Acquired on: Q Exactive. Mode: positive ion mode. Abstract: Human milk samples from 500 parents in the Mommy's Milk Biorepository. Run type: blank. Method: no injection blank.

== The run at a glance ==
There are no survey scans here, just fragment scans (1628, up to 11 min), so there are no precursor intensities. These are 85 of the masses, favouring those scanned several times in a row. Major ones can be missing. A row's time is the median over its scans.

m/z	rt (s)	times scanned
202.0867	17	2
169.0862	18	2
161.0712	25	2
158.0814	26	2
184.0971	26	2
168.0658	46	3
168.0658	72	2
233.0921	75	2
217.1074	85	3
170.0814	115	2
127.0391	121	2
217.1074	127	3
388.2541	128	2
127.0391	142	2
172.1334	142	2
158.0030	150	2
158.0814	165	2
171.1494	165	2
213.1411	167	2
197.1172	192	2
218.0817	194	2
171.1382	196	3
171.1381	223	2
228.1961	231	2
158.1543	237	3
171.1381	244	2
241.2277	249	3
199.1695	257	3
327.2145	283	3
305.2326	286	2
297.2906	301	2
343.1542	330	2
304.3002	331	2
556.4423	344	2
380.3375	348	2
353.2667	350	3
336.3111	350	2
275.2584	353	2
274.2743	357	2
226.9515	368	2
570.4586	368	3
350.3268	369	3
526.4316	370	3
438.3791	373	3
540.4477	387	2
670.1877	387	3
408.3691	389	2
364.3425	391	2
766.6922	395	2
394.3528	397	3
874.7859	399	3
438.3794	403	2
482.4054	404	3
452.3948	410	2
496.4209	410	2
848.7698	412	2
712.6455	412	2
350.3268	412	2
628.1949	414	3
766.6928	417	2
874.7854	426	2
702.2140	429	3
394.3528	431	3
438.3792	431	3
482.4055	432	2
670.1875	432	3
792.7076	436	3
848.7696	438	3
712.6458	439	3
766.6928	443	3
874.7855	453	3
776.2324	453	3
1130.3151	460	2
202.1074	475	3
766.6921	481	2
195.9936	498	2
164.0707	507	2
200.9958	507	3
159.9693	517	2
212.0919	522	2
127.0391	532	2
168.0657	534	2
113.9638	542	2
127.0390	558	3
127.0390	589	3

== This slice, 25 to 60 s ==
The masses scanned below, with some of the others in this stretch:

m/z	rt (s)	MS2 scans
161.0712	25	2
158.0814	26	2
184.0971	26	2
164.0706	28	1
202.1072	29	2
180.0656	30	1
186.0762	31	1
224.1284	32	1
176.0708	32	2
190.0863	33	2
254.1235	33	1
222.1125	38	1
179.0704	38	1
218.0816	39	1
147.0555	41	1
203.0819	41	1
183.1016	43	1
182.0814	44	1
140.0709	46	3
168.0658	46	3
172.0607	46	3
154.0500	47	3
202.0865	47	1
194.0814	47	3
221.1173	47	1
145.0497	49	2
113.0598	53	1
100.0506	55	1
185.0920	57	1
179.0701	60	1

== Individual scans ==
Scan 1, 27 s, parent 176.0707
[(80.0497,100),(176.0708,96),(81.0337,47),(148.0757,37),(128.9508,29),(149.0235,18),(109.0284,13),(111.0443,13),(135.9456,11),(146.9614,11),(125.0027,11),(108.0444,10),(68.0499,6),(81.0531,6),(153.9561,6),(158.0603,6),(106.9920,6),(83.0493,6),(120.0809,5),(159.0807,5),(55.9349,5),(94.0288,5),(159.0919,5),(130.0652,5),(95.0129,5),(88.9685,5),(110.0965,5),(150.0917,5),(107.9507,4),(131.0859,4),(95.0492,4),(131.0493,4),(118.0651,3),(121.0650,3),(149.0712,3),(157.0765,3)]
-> Tentative composition C10H10NO2+. Estimated probability 0.64.
Fragment ions: 68.0499 C4H6N+; 80.0497 C5H6N+ (loss of C5H4O2); 81.0337 C5H5O+ (loss of C5H5NO); 83.0493 C5H7O+ (loss of C5H3NO); 94.0288 C5H4NO+ (loss of C5H6O); 95.0129 C5H3O2+ (loss of C5H7N); 108.0444 C6H6NO+ (loss of C4H4O); 109.0284 C6H5O2+ (loss of C4H5N); 111.0443 C6H7O2+ (loss of C4H3N); 120.0809 C8H10N+ (loss of C2O2); 130.0652 C9H8N+ (loss of CH2O2); 148.0757 C9H10NO+ (loss of CO); 158.0603 C10H8NO+ (loss of H2O); 176.0708 C10H10NO2+ (precursor)

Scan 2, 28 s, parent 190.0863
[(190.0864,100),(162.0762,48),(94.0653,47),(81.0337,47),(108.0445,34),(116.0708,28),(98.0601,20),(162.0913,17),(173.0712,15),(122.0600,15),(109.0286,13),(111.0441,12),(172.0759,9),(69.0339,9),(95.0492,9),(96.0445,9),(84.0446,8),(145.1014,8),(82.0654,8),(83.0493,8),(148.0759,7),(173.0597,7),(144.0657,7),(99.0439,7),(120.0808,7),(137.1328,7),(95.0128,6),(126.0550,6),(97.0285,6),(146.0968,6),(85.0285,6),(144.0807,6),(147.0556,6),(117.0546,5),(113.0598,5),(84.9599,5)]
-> Tentative composition C11H12NO2+. Estimated probability 0.67.
Fragment ions: 69.0339 C4H5O+; 81.0337 C5H5O+; 82.0654 C5H8N+; 83.0493 C5H7O+; 84.0446 C4H6NO+; 85.0285 C4H5O2+; 94.0653 C6H8N+ (loss of C5H4O2); 95.0128 C5H3O2+ (loss of C6H9N); 95.0492 C6H7O+ (loss of C5H5NO); 96.0445 C5H6NO+ (loss of C6H6O); 97.0285 C5H5O2+ (loss of C6H7N); 98.0601 C5H8NO+ (loss of C6H4O); 99.0439 C5H7O2+ (loss of C6H5N); 108.0445 C6H6NO+ (loss of C5H6O); 109.0286 C6H5O2+ (loss of C5H7N); 111.0441 C6H7O2+ (loss of C5H5N); 113.0598 C6H9O2+ (loss of C5H3N); 120.0808 C8H10N+ (loss of C3H2O2); 122.0600 C7H8NO+ (loss of C4H4O); 126.0550 C6H8NO2+ (loss of C5H4); 144.0807 C10H10N+ (loss of CH2O2); 146.0968 C10H12N+ (loss of CO2); 148.0759 C9H10NO+ (loss of C2H2O); 162.0913 C10H12NO+ (loss of CO); 172.0759 C11H10NO+ (loss of H2O); 173.0597 C11H9O2+ (loss of NH3); 190.0864 C11H12NO2+ (precursor)

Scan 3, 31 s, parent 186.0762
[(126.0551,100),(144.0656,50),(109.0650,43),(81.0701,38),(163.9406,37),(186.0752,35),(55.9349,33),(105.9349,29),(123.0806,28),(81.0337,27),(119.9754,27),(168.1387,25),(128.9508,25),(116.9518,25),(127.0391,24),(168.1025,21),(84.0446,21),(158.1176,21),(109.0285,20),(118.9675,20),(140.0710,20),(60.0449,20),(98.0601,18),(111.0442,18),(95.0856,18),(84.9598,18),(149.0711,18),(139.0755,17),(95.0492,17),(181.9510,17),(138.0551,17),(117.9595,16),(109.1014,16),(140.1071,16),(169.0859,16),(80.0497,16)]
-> The ion is C8H12NO4+. Estimated probability 0.98.
Fragment ions: 60.0449 C2H6NO+; 80.0497 C5H6N+; 81.0337 C5H5O+; 81.0701 C6H9+; 84.0446 C4H6NO+; 95.0492 C6H7O+ (loss of C2H5NO3); 95.0856 C7H11+ (loss of CHNO4); 98.0601 C5H8NO+ (loss of C3H4O3); 109.0285 C6H5O2+ (loss of C2H7NO2); 109.0650 C7H9O+ (loss of CH3NO3); 111.0442 C6H7O2+ (loss of C2H5NO2); 126.0551 C6H8NO2+ (loss of C2H4O2); 127.0391 C6H7O3+ (loss of C2H5NO); 138.0551 C7H8NO2+ (loss of CH4O2); 140.0710 C7H10NO2+ (loss of CH2O2); 144.0656 C6H10NO3+ (loss of C2H2O); 186.0752 C8H12NO4+ (precursor)

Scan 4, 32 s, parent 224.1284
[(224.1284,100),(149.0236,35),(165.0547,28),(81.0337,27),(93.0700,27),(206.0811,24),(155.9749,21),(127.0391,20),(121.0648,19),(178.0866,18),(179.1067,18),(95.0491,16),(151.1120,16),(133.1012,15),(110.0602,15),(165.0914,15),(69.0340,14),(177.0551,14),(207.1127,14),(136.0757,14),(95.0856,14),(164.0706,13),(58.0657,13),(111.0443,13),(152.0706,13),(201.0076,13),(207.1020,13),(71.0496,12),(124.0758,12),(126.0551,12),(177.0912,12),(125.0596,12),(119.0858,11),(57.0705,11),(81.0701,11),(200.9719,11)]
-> Tentative composition C12H18NO3+. Estimated probability 0.81.
Fragment ions: 57.0705 C4H9+; 69.0340 C4H5O+; 71.0496 C4H7O+; 81.0337 C5H5O+; 81.0701 C6H9+; 93.0700 C7H9+; 95.0491 C6H7O+; 95.0856 C7H11+; 111.0443 C6H7O2+; 119.0858 C9H11+; 121.0648 C8H9O+; 125.0596 C7H9O2+ (loss of C5H9NO); 127.0391 C6H7O3+ (loss of C6H11N); 133.1012 C10H13+ (loss of C2H5NO3); 151.1120 C10H15O+ (loss of C2H3NO2); 152.0706 C8H10NO2+ (loss of C4H8O); 164.0706 C9H10NO2+ (loss of C3H8O); 165.0547 C9H9O3+ (loss of C3H9N); 165.0914 C10H13O2+ (loss of C2H5NO); 177.0912 C11H13O2+ (loss of CH5NO); 178.0866 C10H12NO2+ (loss of C2H6O); 179.1067 C11H15O2+ (loss of CH3NO); 207.1020 C12H15O3+ (loss of NH3); 224.1284 C12H18NO3+ (precursor)

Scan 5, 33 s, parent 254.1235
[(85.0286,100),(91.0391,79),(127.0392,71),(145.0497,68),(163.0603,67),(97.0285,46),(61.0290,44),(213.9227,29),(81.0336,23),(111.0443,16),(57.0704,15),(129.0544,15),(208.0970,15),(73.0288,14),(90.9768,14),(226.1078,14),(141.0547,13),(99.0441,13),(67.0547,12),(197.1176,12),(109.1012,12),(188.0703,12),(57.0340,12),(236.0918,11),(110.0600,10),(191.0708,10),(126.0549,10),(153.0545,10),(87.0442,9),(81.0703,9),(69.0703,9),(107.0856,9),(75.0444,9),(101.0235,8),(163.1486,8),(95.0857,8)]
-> Ion C9H20NO7+, likely [M+NH4]+ of C9H16O7; structure open. Estimated probability 0.82.
Candidates for C9H16O7 [M+NH4]+, with the chance of each: 2-(hydroxymethyl)-6-(oxiran-2-ylmethoxy)oxane-3,4,5-triol, OCC1OC(OCC2CO2)C(O)C(O)C1O (0.20); OCC1OC(OC2CC2O)C(O)C(O)C1O (0.06); CC(=O)COC1OC(CO)C(O)C(O)C1O (0.04); other (0.70)
Fragment ions: 57.0340 C3H5O+; 57.0704 C4H9+; 61.0290 C2H5O2+; 67.0547 C5H7+; 69.0703 C5H9+; 73.0288 C3H5O2+; 75.0444 C3H7O2+; 81.0336 C5H5O+; 81.0703 C6H9+; 85.0286 C4H5O2+; 87.0442 C4H7O2+; 91.0391 C3H7O3+; 95.0857 C7H11+; 97.0285 C5H5O2+; 99.0441 C5H7O2+; 101.0235 C4H5O3+; 107.0856 C8H11+; 109.1012 C8H13+; 111.0443 C6H7O2+; 127.0392 C6H7O3+; 129.0544 C6H9O3+; 141.0547 C7H9O3+; 145.0497 C6H9O4+; 153.0545 C8H9O3+; 163.0603 C6H11O5+ (loss of C3H9NO2)

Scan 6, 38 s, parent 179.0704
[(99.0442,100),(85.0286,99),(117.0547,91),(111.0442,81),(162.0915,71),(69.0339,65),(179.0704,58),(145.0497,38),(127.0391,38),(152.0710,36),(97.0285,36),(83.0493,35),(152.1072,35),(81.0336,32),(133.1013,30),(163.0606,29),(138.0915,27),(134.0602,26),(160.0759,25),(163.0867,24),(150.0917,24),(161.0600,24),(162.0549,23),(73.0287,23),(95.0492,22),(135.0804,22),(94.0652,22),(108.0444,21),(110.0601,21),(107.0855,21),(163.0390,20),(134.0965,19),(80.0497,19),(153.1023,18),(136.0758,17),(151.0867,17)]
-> Precursor loses H2O to 161.0600, CO2 to 135.0804. Ranked ion formulas (unconfirmed): C10H11O3+ 0.90. Under C10H11O3+: peaks explained: 163.0390 C9H7O3+, 161.0600 C10H9O2+, 135.0804 C9H11O+, 127.0391 C6H7O3+, 111.0442 C6H7O2+, 107.0855 C8H11+, 99.0442 C5H7O2+, 97.0285 C5H5O2+, 95.0492 C6H7O+, 85.0286 C4H5O2+, 83.0493 C5H7O+, 81.0336 C5H5O+, 73.0287 C3H5O2+, 69.0339 C4H5O+. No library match.

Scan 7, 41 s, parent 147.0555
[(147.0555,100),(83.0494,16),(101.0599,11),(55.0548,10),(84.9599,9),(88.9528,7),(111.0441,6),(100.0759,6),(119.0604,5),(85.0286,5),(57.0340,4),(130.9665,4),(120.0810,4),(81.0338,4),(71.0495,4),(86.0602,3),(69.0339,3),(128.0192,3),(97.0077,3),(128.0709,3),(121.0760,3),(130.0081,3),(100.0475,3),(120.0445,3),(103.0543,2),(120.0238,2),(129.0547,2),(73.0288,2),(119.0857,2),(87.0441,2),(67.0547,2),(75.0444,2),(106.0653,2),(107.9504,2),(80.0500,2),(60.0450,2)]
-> Ion C8H7N2O+, likely [M+H]+ of C8H6N2O; structure open.

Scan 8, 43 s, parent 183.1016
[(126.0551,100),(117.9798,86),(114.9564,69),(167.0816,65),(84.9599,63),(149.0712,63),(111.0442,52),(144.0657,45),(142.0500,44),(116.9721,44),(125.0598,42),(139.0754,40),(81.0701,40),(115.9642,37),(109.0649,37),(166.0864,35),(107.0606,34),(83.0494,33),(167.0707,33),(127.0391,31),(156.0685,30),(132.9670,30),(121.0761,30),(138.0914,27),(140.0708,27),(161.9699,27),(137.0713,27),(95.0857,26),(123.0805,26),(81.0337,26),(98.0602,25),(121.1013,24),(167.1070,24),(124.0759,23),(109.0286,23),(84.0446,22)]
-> Tentative composition C10H15O3+. Much of the strong signal is not assigned to this ion.

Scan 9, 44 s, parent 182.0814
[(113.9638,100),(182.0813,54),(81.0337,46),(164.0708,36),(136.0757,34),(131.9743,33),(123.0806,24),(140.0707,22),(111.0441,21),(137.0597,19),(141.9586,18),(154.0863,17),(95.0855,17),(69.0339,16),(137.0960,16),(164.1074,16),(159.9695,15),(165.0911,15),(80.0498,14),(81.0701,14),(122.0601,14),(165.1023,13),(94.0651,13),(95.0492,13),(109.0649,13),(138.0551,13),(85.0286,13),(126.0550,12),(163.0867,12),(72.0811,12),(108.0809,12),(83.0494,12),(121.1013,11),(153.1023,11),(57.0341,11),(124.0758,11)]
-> The ion is C9H12NO3+. Estimated probability 0.99.
Fragment ions: 57.0341 C3H5O+; 69.0339 C4H5O+; 80.0498 C5H6N+; 81.0337 C5H5O+; 81.0701 C6H9+; 83.0494 C5H7O+ (loss of C4H5NO2); 85.0286 C4H5O2+ (loss of C5H7NO); 94.0651 C6H8N+ (loss of C3H4O3); 95.0492 C6H7O+ (loss of C3H5NO2); 95.0855 C7H11+ (loss of C2HNO3); 108.0809 C7H10N+ (loss of C2H2O3); 109.0649 C7H9O+ (loss of C2H3NO2); 111.0441 C6H7O2+ (loss of C3H5NO); 122.0601 C7H8NO+ (loss of C2H4O2); 123.0806 C8H11O+ (loss of CHNO2); 124.0758 C7H10NO+ (loss of C2H2O2); 126.0550 C6H8NO2+ (loss of C3H4O); 136.0757 C8H10NO+ (loss of CH2O2); 137.0597 C8H9O2+ (loss of CH3NO); 138.0551 C7H8NO2+ (loss of C2H4O); 140.0707 C7H10NO2+ (loss of C2H2O); 154.0863 C8H12NO2+ (loss of CO); 164.0708 C9H10NO2+ (loss of H2O); 182.0813 C9H12NO3+ (precursor)

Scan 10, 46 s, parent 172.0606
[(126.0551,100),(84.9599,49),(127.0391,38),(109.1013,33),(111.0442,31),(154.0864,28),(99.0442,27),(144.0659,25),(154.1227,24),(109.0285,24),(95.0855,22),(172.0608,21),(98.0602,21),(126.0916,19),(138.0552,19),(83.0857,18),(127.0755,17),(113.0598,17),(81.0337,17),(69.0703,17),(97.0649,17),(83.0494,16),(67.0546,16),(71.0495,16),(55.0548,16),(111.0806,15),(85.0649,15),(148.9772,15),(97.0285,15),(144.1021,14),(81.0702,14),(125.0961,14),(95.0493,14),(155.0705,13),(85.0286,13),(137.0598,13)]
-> Ion C7H10NO4+, likely [M+H]+ of C7H9NO4; structure open. Estimated probability 0.78.
Fragment ions: 55.0548 C4H7+; 67.0546 C5H7+; 69.0703 C5H9+; 71.0495 C4H7O+; 81.0337 C5H5O+ (loss of C2H5NO3); 81.0702 C6H9+ (loss of CHNO4); 83.0494 C5H7O+ (loss of C2H3NO3); 85.0286 C4H5O2+ (loss of C3H5NO2); 85.0649 C5H9O+ (loss of C2HNO3); 95.0493 C6H7O+ (loss of CH3NO3); 97.0285 C5H5O2+ (loss of C2H5NO2); 97.0649 C6H9O+ (loss of CHNO3); 98.0602 C5H8NO+ (loss of C2H2O3); 99.0442 C5H7O2+ (loss of C2H3NO2); 109.0285 C6H5O2+ (loss of CH5NO2); 111.0442 C6H7O2+ (loss of CH3NO2); 113.0598 C6H9O2+ (loss of CHNO2); 126.0551 C6H8NO2+ (loss of CH2O2); 127.0391 C6H7O3+ (loss of CH3NO); 144.0659 C6H10NO3+ (loss of CO); 172.0608 C7H10NO4+ (precursor)

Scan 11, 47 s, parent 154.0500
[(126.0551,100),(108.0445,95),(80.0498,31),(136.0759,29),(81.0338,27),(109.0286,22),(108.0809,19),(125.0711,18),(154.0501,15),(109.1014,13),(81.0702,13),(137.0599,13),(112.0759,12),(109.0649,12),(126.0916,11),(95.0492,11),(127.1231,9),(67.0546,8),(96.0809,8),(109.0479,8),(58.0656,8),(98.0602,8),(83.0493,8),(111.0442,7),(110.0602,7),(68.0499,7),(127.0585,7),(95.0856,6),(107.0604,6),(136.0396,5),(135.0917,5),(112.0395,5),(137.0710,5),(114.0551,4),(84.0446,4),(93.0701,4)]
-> Ion C7H8NO3+, likely [M+H]+ of C7H7NO3; structure open. Estimated probability 0.80.
Fragment ions: 67.0546 C5H7+ (loss of C2HNO3); 68.0499 C4H6N+ (loss of C3H2O3); 80.0498 C5H6N+ (loss of C2H2O3); 81.0338 C5H5O+ (loss of C2H3NO2); 83.0493 C5H7O+ (loss of C2HNO2); 95.0492 C6H7O+ (loss of CHNO2); 98.0602 C5H8NO+ (loss of C2O2); 108.0445 C6H6NO+ (loss of CH2O2); 109.0286 C6H5O2+ (loss of CH3NO); 110.0602 C6H8NO+ (loss of CO2); 111.0442 C6H7O2+ (loss of HNCO); 112.0395 C5H6NO2+ (loss of C2H2O); 126.0551 C6H8NO2+ (loss of CO); 136.0396 C7H6NO2+ (loss of H2O); 154.0501 C7H8NO3+ (precursor)

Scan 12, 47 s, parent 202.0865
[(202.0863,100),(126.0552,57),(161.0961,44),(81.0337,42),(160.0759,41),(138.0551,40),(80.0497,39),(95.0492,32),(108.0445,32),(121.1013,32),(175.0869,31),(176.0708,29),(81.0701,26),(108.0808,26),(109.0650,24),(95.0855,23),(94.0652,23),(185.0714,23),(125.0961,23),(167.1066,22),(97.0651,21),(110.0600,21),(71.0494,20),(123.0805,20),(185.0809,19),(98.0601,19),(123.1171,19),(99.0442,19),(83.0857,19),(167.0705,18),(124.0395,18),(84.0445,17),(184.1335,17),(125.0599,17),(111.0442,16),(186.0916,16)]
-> Tentative composition C12H12NO2+. Estimated probability 0.57.
Fragment ions: 71.0494 C4H7O+; 80.0497 C5H6N+; 81.0337 C5H5O+; 81.0701 C6H9+; 84.0445 C4H6NO+; 94.0652 C6H8N+; 95.0492 C6H7O+; 97.0651 C6H9O+; 98.0601 C5H8NO+; 99.0442 C5H7O2+; 108.0445 C6H6NO+ (loss of C6H6O); 109.0650 C7H9O+ (loss of C5H3NO); 110.0600 C6H8NO+ (loss of C6H4O); 111.0442 C6H7O2+ (loss of C6H5N); 124.0395 C6H6NO2+ (loss of C6H6); 125.0599 C7H9O2+ (loss of C5H3N); 126.0552 C6H8NO2+ (loss of C6H4); 138.0551 C7H8NO2+ (loss of C5H4); 160.0759 C10H10NO+ (loss of C2H2O); 176.0708 C10H10NO2+ (loss of C2H2); 202.0863 C12H12NO2+ (precursor)

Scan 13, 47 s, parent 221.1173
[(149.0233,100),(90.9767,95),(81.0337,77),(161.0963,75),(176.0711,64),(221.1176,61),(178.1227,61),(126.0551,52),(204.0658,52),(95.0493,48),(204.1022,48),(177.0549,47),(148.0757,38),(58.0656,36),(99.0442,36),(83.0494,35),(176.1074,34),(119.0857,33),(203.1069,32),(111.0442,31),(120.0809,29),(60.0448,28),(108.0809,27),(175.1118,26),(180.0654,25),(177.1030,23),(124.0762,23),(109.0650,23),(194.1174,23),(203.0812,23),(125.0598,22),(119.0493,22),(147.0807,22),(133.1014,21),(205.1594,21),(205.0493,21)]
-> Precursor loses H2O to 203.1069, CH2O2 to 175.1118, C2H4O2 to 161.0963. By mass alone: 133.1014 C10H13+, 125.0598 C7H9O2+, 119.0857 C9H11+, 111.0442 C6H7O2+, 109.0650 C7H9O+, 99.0442 C5H7O2+, 95.0493 C6H7O+, 83.0494 C5H7O+, 81.0337 C5H5O+, 60.0448 C2H6NO+, 58.0656 C3H8N+. No confident formula. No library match.

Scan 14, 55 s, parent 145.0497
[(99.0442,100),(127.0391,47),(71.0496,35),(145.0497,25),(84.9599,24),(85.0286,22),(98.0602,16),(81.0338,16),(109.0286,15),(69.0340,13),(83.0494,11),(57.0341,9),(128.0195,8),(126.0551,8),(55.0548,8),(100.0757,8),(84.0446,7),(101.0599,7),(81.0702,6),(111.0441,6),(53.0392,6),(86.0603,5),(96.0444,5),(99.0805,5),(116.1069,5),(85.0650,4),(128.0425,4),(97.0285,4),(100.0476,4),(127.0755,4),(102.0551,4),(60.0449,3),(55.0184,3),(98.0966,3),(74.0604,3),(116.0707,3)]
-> The ion is C6H9O4+. Estimated probability 1.00.
Fragment ions: 53.0392 C4H5+ (loss of C2H4O4); 55.0548 C4H7+ (loss of C2H2O4); 57.0341 C3H5O+ (loss of C3H4O3); 69.0340 C4H5O+ (loss of C2H4O3); 71.0496 C4H7O+ (loss of C2H2O3); 81.0338 C5H5O+ (loss of CH2O2 + H2O); 83.0494 C5H7O+ (loss of CH2O3); 85.0286 C4H5O2+ (loss of C2H4O2); 97.0285 C5H5O2+ (loss of CH4O2); 99.0442 C5H7O2+ (loss of CH2O2); 101.0599 C5H9O2+ (loss of CO2); 109.0286 C6H5O2+ (loss of 2 H2O); 127.0391 C6H7O3+ (loss of H2O); 145.0497 C6H9O4+ (precursor)

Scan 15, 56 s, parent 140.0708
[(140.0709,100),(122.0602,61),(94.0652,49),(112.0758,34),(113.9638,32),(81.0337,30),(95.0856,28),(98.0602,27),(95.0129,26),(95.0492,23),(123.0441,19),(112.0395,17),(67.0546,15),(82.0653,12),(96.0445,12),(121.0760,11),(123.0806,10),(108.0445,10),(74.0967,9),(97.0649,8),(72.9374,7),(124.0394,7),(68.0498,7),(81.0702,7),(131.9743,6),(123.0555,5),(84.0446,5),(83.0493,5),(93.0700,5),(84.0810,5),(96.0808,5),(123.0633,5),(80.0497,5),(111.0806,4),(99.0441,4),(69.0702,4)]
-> The ion is C7H10NO2+. Estimated probability 1.00.
Fragment ions: 67.0546 C5H7+ (loss of C2H3NO2); 68.0498 C4H6N+ (loss of C3H4O2); 69.0702 C5H9+ (loss of C2HNO2); 80.0497 C5H6N+ (loss of C2H4O2); 81.0337 C5H5O+ (loss of C2H5NO); 81.0702 C6H9+ (loss of CHNO2); 82.0653 C5H8N+ (loss of C2H2O2); 83.0493 C5H7O+ (loss of C2H3NO); 84.0446 C4H6NO+ (loss of C3H4O); 84.0810 C5H10N+ (loss of C2O2); 94.0652 C6H8N+ (loss of CH2O2); 95.0129 C5H3O2+ (loss of C2H7N); 95.0492 C6H7O+ (loss of CH3NO); 96.0445 C5H6NO+ (loss of C2H4O); 96.0808 C6H10N+ (loss of CO2); 97.0649 C6H9O+ (loss of HNCO); 98.0602 C5H8NO+ (loss of C2H2O); 99.0441 C5H7O2+ (loss of C2H3N); 108.0445 C6H6NO+ (loss of CH4O); 112.0395 C5H6NO2+ (loss of C2H4); 112.0758 C6H10NO+ (loss of CO); 122.0602 C7H8NO+ (loss of H2O); 123.0441 C7H7O2+ (loss of NH3); 124.0394 C6H6NO2+ (loss of CH4); 140.0709 C7H10NO2+ (precursor)

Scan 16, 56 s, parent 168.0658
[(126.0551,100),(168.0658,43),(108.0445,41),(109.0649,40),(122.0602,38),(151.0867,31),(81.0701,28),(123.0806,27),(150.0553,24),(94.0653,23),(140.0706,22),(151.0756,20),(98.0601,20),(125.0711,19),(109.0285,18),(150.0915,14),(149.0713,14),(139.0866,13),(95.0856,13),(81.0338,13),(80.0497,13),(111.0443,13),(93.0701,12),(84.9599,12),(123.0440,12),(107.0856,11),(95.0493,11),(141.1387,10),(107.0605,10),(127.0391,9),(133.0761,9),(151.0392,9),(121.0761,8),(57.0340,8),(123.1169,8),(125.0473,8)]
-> The ion is C8H10NO3+. Estimated probability 1.00.
Fragment ions: 57.0340 C3H5O+; 80.0497 C5H6N+ (loss of C3H4O3); 81.0338 C5H5O+ (loss of C3H5NO2); 81.0701 C6H9+ (loss of C2HNO3); 93.0701 C7H9+ (loss of CHNO3); 94.0653 C6H8N+ (loss of C2H2O3); 95.0493 C6H7O+ (loss of C2H3NO2); 98.0601 C5H8NO+ (loss of C3H2O2); 108.0445 C6H6NO+ (loss of C2H4O2); 109.0285 C6H5O2+ (loss of C2H5NO); 109.0649 C7H9O+ (loss of CHNO2); 111.0443 C6H7O2+ (loss of C2H3NO); 122.0602 C7H8NO+ (loss of CH2O2); 123.0440 C7H7O2+ (loss of CH3NO); 126.0551 C6H8NO2+ (loss of C2H2O); 127.0391 C6H7O3+ (loss of C2H3N); 140.0706 C7H10NO2+ (loss of CO); 150.0553 C8H8NO2+ (loss of H2O); 151.0392 C8H7O3+ (loss of NH3); 168.0658 C8H10NO3+ (precursor)

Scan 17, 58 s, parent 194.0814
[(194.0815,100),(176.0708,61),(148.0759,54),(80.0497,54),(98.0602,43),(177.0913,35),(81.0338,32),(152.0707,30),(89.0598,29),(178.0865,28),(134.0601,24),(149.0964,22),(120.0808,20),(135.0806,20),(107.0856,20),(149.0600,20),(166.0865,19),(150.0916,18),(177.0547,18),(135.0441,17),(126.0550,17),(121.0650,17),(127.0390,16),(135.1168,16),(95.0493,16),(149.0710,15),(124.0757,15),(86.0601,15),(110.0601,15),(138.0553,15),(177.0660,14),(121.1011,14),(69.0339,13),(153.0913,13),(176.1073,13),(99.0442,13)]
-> The ion is C10H12NO3+. Estimated probability 1.00.
Fragment ions: 69.0339 C4H5O+; 80.0497 C5H6N+; 81.0338 C5H5O+; 86.0601 C4H8NO+; 89.0598 C4H9O2+; 95.0493 C6H7O+ (loss of C4H5NO2); 98.0602 C5H8NO+ (loss of C5H4O2); 99.0442 C5H7O2+ (loss of C5H5NO); 107.0856 C8H11+ (loss of C2HNO3); 110.0601 C6H8NO+ (loss of C4H4O2); 120.0808 C8H10N+ (loss of C2H2O3); 121.0650 C8H9O+ (loss of C2H3NO2); 124.0757 C7H10NO+ (loss of C3H2O2); 126.0550 C6H8NO2+ (loss of C4H4O); 127.0390 C6H7O3+ (loss of C4H5N); 134.0601 C8H8NO+ (loss of C2H4O2); 135.0441 C8H7O2+ (loss of C2H5NO); 135.0806 C9H11O+ (loss of CHNO2); 138.0553 C7H8NO2+ (loss of C3H4O); 148.0759 C9H10NO+ (loss of CH2O2); 149.0600 C9H9O2+ (loss of CH3NO); 150.0916 C9H12NO+ (loss of CO2); 152.0707 C8H10NO2+ (loss of C2H2O); 166.0865 C9H12NO2+ (loss of CO); 176.0708 C10H10NO2+ (loss of H2O); 177.0547 C10H9O3+ (loss of NH3); 194.0815 C10H12NO3+ (precursor)

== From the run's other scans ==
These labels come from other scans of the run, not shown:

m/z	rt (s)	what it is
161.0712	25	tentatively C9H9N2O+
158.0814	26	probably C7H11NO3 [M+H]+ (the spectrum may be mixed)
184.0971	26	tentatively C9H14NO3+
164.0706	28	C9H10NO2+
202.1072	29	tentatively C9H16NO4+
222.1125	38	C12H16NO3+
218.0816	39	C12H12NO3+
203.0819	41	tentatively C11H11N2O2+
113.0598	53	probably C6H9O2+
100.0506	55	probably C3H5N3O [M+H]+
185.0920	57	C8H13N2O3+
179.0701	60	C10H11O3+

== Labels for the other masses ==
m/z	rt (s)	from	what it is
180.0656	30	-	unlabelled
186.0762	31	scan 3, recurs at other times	C8H12NO4+ (perhaps background, or a peak's tail)
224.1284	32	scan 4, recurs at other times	tentatively C12H18NO3+ (perhaps background, or a peak's tail)
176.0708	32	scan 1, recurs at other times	tentatively C10H10NO2+ (perhaps background, or a peak's tail)
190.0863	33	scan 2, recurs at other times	tentatively C11H12NO2+ (perhaps background, or a peak's tail)
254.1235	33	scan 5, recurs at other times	probably C9H16O7 [M+NH4]+ (perhaps background, or a peak's tail)
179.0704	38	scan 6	unlabelled
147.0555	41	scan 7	probably C8H6N2O [M+H]+
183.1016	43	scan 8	tentatively C10H15O3+ (the spectrum may be mixed)
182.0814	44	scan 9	C9H12NO3+
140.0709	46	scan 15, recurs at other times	C7H10NO2+ (perhaps background, or a peak's tail)
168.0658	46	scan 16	C8H10NO3+
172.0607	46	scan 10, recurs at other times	probably C7H9NO4 [M+H]+ (perhaps background, or a peak's tail)
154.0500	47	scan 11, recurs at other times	probably C7H7NO3 [M+H]+ (perhaps background, or a peak's tail)
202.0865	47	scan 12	tentatively C12H12NO2+
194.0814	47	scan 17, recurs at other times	C10H12NO3+ (perhaps background, or a peak's tail)
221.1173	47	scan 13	unlabelled
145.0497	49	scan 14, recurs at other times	C6H9O4+ (perhaps background, or a peak's tail)